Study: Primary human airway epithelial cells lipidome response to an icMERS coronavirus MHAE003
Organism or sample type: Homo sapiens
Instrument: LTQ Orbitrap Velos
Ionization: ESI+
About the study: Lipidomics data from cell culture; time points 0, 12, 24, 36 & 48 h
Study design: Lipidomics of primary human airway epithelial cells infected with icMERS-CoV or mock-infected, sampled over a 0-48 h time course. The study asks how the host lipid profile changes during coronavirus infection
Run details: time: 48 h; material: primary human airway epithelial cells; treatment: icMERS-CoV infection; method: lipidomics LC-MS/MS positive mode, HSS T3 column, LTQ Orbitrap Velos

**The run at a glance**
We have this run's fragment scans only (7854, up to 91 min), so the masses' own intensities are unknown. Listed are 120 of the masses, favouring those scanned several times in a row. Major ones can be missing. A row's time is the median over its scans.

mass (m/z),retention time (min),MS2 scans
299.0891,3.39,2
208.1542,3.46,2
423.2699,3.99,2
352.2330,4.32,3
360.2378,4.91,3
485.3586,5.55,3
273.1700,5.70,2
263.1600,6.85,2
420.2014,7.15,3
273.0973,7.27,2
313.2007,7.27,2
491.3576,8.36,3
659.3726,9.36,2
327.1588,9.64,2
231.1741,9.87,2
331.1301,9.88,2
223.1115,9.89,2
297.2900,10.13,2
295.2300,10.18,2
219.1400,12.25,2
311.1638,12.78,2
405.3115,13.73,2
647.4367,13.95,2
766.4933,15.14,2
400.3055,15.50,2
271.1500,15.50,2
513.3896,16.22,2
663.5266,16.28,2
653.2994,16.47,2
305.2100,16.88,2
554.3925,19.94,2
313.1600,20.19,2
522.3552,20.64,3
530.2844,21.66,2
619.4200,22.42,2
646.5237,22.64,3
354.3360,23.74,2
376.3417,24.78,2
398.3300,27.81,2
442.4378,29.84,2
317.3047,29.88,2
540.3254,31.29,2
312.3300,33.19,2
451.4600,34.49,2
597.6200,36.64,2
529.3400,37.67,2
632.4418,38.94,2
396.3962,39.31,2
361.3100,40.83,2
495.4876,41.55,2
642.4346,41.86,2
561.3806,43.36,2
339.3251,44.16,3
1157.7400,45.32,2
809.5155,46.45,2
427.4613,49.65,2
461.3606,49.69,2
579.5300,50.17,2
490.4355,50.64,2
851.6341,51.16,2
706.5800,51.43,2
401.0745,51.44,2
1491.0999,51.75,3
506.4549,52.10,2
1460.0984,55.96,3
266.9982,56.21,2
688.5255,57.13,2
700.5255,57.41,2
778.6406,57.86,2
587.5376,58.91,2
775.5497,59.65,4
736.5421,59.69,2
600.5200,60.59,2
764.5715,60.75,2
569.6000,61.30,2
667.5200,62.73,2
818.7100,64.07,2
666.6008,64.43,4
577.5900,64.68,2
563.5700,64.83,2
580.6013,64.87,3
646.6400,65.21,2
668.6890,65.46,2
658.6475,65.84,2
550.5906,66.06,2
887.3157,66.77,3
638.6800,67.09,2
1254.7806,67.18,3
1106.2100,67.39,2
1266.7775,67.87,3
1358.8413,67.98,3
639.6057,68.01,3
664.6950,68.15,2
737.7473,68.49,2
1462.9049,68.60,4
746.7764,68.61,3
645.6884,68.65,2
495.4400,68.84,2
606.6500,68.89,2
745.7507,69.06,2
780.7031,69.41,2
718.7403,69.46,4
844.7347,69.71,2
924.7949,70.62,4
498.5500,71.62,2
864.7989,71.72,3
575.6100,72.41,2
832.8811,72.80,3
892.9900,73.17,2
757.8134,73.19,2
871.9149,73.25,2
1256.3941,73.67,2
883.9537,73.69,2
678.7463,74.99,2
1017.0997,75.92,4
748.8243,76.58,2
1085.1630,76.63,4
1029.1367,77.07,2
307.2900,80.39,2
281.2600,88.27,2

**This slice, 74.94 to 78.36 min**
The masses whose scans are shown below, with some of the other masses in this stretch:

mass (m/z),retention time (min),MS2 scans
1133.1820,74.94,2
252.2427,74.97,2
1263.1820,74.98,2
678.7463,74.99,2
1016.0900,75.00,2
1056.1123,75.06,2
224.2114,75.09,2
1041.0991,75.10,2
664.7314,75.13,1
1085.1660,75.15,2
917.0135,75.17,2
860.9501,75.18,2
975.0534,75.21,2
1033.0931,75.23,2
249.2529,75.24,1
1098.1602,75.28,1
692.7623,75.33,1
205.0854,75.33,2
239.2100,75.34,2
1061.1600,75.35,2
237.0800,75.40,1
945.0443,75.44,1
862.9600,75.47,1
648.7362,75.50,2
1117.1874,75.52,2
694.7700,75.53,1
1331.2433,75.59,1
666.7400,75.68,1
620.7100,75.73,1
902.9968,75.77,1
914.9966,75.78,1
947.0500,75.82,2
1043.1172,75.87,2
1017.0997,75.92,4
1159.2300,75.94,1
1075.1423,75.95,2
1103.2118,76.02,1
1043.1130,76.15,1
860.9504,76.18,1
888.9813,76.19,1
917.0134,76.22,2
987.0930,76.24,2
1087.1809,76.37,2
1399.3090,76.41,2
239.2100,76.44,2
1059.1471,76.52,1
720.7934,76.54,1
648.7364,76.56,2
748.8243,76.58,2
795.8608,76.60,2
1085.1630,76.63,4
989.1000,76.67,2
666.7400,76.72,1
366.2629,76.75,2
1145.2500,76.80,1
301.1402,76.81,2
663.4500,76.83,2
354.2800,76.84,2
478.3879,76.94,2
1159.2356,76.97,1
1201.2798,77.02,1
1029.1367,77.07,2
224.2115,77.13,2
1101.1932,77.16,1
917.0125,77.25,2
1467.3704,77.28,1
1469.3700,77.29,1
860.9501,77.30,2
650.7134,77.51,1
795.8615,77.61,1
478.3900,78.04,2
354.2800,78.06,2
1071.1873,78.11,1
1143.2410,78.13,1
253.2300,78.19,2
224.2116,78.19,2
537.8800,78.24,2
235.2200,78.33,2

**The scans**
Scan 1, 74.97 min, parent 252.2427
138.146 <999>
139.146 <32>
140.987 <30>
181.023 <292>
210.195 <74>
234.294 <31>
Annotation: Ion formula C15H30N3+; adduct and structure open. This scan alone may not settle the call. Some main peaks are unassigned, so the spectrum may be mixed.

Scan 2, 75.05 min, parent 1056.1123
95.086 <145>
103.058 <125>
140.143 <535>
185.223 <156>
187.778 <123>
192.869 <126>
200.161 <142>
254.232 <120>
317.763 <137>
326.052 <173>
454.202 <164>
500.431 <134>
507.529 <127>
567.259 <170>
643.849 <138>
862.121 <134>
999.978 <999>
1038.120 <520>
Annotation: Fragments with one fitting formula: 140.143 C9H18N+, 95.086 C7H11+.

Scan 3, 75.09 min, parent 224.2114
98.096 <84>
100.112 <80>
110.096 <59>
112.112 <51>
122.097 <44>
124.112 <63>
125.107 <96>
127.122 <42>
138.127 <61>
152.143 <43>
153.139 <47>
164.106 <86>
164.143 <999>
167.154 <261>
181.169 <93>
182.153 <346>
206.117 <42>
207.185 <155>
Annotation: Likely formula C13H25N3 ([M+H]+, ion C13H26N3+). Estimated probability 0.87.
Ranked candidates for C13H25N3 [M+H]+:
CC(C)C1N2CC3(C)CN1CC(C)(C2)C3N (0.11)
something else (0.89)
Fragment ions:
98.096 C6H12N+
100.112 C6H14N+
110.096 C7H12N+
112.112 C7H14N+
122.097 C8H12N+
124.112 C8H14N+
125.107 C7H13N2+ loss of C6H13N
127.122 C7H15N2+ loss of C6H11N
138.127 C9H16N+ loss of C4H10N2
152.143 C10H18N+ loss of C3H8N2
153.139 C9H17N2+ loss of C4H9N
164.143 C11H18N+ loss of C2H8N2
167.154 C10H19N2+ loss of C3H7N
181.169 C11H21N2+ loss of C2H5N
207.185 C13H23N2+ loss of NH3

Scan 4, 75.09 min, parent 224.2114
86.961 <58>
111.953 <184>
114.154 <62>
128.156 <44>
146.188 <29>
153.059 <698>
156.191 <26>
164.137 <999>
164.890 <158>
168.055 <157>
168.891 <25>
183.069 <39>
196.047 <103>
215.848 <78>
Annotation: Ion formula C13H26N3+; adduct and structure open. This scan alone may not settle the call. Some main peaks are unassigned, so the spectrum may be mixed.

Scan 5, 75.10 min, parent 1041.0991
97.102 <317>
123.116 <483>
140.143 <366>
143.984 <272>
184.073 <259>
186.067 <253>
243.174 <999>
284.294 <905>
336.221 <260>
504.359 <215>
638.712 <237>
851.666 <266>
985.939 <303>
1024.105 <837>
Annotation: Fragments with one fitting formula: 140.143 C9H18N+, 123.116 C9H15+, 97.102 C7H13+.

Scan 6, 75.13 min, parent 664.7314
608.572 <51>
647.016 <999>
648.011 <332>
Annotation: Likely inorganic or metal-containing ion. This scan alone may not settle the call. Estimated probability 0.78.

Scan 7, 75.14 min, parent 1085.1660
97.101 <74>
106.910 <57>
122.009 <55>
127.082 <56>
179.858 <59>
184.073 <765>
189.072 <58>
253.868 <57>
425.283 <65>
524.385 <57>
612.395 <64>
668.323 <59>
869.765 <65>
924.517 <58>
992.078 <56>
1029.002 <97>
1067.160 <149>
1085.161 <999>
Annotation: Mass differences fit H2O to 1067.160. Fragments with one fitting formula: 97.101 C7H13+.

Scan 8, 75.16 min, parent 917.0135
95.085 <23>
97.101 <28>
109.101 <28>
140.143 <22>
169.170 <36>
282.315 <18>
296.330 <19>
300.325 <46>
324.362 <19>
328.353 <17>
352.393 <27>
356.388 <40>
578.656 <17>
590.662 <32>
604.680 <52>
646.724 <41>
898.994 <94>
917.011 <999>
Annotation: Fragments with one fitting formula: 169.170 C10H21N2+, 140.143 C9H18N+, 109.101 C8H13+, 97.101 C7H13+, 95.085 C7H11+.

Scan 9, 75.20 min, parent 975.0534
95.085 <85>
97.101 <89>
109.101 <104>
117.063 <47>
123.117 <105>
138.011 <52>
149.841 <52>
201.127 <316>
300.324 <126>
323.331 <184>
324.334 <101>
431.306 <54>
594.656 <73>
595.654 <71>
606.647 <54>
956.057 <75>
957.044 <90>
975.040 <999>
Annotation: Mass differences fit H2O to 957.044. Fragments with one fitting formula: 123.117 C9H15+, 109.101 C8H13+, 97.101 C7H13+, 95.085 C7H11+.

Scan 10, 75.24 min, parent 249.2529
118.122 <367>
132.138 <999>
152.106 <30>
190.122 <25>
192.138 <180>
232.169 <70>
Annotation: Fragments with one fitting formula: 132.138 C7H18NO+, 118.122 C6H16NO+.

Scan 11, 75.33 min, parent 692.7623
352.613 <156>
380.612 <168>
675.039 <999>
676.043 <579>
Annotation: Likely inorganic or metal-containing ion. This scan alone may not settle the call. Estimated probability 0.78.

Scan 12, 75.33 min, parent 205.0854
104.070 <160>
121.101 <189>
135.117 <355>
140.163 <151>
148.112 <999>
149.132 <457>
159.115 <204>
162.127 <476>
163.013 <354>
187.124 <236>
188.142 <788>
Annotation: Tentative composition C12H13O3+. This scan alone may not settle the call.

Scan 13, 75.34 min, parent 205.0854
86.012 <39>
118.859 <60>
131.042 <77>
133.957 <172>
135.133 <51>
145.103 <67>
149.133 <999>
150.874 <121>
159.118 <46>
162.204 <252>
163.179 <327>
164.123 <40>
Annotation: Tentative composition C12H13O3+. This scan alone may not settle the call. Some main peaks are unassigned, so the spectrum may be mixed.

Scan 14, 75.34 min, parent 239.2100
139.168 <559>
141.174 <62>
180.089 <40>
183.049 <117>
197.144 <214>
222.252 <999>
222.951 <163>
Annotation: Ion formula C14H27N2O+; adduct and structure open. This scan alone may not settle the call. Some main peaks are unassigned, so the spectrum may be mixed.

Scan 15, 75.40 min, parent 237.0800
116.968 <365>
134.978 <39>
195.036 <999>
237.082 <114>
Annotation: Likely inorganic or metal-containing ion. Estimated probability 0.93.

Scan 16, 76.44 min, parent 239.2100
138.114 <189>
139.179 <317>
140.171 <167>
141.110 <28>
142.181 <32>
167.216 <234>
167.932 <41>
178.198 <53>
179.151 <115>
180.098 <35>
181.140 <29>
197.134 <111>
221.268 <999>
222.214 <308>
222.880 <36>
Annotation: Ion formula C14H27N2O+; adduct and structure open. This scan alone may not settle the call. Some main peaks are unassigned, so the spectrum may be mixed.

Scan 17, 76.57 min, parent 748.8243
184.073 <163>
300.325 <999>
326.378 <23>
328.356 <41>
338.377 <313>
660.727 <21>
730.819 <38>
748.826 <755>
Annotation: Formula candidates: C51H106NO+ 0.85. Assuming C51H106NO+: assigned product ions: 338.377 C23H48N+, 328.356 C21H46NO+, 300.325 C19H42NO+.

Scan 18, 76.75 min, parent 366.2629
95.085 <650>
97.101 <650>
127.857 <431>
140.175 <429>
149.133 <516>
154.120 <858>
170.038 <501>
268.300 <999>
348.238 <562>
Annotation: Tentative composition C21H36NO4+. This scan alone may not settle the call.

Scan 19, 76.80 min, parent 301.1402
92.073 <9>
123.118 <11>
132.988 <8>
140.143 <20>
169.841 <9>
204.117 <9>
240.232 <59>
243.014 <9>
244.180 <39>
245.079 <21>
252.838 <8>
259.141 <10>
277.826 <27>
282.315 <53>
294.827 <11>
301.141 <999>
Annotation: Mass differences fit C4H8 to 245.079. Fragments with one fitting formula: 140.143 C9H18N+.

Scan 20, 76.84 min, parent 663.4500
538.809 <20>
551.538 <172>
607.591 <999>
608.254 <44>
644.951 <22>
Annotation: Ion formula C42H64O4P+; adduct and structure open. This scan alone may not settle the call. Some main peaks are unassigned, so the spectrum may be mixed.

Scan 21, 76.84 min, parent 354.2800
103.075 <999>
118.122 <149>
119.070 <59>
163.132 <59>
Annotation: Fragments with one fitting formula: 163.132 C8H19O3+, 119.070 C5H11O3+, 118.122 C6H16NO+.

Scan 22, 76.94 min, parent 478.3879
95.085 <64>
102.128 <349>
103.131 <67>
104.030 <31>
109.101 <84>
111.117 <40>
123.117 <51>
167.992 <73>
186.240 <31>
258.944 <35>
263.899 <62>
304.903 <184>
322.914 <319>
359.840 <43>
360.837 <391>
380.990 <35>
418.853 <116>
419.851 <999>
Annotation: Fragments with one fitting formula: 123.117 C9H15+, 109.101 C8H13+, 102.128 C6H16N+, 95.085 C7H11+.

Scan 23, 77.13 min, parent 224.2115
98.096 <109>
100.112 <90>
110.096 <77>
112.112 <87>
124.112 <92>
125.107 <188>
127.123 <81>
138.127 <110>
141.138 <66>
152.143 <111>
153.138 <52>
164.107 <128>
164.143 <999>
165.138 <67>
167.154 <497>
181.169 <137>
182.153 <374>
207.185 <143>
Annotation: Likely formula C13H25N3 ([M+H]+, ion C13H26N3+). Estimated probability 0.87.
Ranked candidates for C13H25N3 [M+H]+:
CC(C)C1N2CC3(C)CN1CC(C)(C2)C3N (0.11)
something else (0.89)
Fragment ions:
98.096 C6H12N+
100.112 C6H14N+
110.096 C7H12N+
112.112 C7H14N+
124.112 C8H14N+
125.107 C7H13N2+ loss of C6H13N
127.123 C7H15N2+ loss of C6H11N
138.127 C9H16N+ loss of C4H10N2
141.138 C8H17N2+ loss of C5H9N
152.143 C10H18N+ loss of C3H8N2
153.138 C9H17N2+ loss of C4H9N
164.143 C11H18N+ loss of C2H8N2
165.138 C10H17N2+ loss of C3H9N
167.154 C10H19N2+ loss of C3H7N
181.169 C11H21N2+ loss of C2H5N
207.185 C13H23N2+ loss of NH3

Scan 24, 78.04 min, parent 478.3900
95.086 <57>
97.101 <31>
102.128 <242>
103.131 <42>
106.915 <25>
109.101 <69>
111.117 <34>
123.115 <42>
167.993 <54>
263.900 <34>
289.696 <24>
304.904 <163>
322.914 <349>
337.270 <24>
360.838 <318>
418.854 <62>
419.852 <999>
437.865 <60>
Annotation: Fragments with one fitting formula: 109.101 C8H13+, 102.128 C6H16N+, 95.086 C7H11+.

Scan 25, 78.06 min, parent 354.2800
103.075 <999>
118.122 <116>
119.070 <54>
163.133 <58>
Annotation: Fragments with one fitting formula: 163.133 C8H19O3+, 119.070 C5H11O3+, 118.122 C6H16NO+.

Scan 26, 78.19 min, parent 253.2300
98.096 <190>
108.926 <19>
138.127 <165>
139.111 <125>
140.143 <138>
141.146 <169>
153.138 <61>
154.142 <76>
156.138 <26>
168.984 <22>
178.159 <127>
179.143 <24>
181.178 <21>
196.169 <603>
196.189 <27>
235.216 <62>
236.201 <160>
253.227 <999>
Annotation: No confident match or formula.

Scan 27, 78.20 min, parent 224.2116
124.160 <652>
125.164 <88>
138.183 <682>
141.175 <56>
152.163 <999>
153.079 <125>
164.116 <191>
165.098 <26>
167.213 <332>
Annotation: Ion formula C13H26N3+; adduct and structure open. This scan alone may not settle the call. Some main peaks are unassigned, so the spectrum may be mixed.

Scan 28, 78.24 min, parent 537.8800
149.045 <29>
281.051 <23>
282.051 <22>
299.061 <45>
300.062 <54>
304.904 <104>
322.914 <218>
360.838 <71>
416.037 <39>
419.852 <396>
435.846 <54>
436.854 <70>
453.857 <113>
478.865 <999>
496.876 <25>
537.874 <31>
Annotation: Likely inorganic or metal-containing ion. Estimated probability 0.80.

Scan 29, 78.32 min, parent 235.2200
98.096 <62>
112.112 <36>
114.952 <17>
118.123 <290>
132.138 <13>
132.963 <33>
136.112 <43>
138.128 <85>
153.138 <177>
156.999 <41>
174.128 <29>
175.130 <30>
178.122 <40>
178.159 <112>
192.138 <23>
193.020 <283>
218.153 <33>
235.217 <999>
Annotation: No confident match or formula.

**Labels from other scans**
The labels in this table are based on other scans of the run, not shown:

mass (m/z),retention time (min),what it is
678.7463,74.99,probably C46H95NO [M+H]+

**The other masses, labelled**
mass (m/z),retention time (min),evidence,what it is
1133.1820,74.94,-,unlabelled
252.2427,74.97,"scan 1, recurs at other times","probably C15H30N3+ (the spectrum may be mixed) (perhaps background, or a peak's tail)"
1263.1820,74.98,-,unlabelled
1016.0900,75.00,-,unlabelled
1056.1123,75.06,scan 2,unlabelled
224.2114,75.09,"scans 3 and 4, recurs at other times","probably C13H25N3 [M+H]+ (perhaps background, or a peak's tail)"
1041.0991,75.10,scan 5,unlabelled
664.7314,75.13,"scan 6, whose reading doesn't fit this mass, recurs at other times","unlabelled (perhaps background, or a peak's tail)"
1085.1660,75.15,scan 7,unlabelled
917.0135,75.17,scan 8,unlabelled
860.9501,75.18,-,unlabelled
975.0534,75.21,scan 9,unlabelled
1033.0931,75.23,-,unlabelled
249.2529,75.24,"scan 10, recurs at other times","unlabelled (perhaps background, or a peak's tail)"
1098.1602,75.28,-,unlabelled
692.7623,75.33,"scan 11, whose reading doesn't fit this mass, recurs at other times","unlabelled (perhaps background, or a peak's tail)"
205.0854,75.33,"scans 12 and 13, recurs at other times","tentatively C12H13O3+ (perhaps background, or a peak's tail)"
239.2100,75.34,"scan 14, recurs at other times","probably C14H27N2O+ (the spectrum may be mixed) (perhaps background, or a peak's tail)"
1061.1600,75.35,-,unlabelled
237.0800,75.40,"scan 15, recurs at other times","probably an inorganic or metal-containing ion (perhaps background, or a peak's tail)"
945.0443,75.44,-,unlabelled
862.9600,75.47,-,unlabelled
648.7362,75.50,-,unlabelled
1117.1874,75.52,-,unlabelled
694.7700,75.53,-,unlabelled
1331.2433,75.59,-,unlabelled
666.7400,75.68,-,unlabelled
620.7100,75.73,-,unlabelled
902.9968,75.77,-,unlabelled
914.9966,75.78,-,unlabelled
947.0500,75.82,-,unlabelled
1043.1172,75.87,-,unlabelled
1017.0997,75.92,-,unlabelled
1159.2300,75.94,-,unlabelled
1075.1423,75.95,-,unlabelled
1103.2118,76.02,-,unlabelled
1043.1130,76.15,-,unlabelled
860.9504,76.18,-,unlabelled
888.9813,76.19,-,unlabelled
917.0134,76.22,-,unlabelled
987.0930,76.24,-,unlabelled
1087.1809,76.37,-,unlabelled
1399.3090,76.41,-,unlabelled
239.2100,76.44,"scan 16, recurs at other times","probably C14H27N2O+ (the spectrum may be mixed) (perhaps background, or a peak's tail)"
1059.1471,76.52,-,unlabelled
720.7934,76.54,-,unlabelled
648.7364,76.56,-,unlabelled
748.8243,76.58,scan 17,unlabelled
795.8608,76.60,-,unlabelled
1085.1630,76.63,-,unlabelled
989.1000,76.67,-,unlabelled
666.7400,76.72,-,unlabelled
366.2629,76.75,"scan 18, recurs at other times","tentatively C21H36NO4+ (perhaps background, or a peak's tail)"
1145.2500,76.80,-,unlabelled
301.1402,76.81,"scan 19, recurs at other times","unlabelled (perhaps background, or a peak's tail)"
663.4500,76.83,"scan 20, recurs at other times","probably C42H64O4P+ (the spectrum may be mixed) (perhaps background, or a peak's tail)"
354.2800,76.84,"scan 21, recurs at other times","unlabelled (perhaps background, or a peak's tail)"
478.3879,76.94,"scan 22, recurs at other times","unlabelled (perhaps background, or a peak's tail)"
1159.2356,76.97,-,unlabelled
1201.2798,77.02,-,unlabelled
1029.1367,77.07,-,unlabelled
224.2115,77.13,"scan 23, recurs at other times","probably C13H25N3 [M+H]+ (perhaps background, or a peak's tail)"
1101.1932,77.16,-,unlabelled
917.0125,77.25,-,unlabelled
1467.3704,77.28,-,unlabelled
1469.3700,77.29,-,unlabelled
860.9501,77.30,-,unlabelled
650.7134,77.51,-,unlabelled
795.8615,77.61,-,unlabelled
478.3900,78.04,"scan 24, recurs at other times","unlabelled (perhaps background, or a peak's tail)"
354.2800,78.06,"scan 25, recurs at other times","unlabelled (perhaps background, or a peak's tail)"
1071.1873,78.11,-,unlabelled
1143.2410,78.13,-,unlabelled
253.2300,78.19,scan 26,unlabelled
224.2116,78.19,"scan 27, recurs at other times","probably C13H26N3+ (the spectrum may be mixed) (perhaps background, or a peak's tail)"
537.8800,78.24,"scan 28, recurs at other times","probably an inorganic or metal-containing ion (perhaps background, or a peak's tail)"
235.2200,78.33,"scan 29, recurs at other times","unlabelled (perhaps background, or a peak's tail)"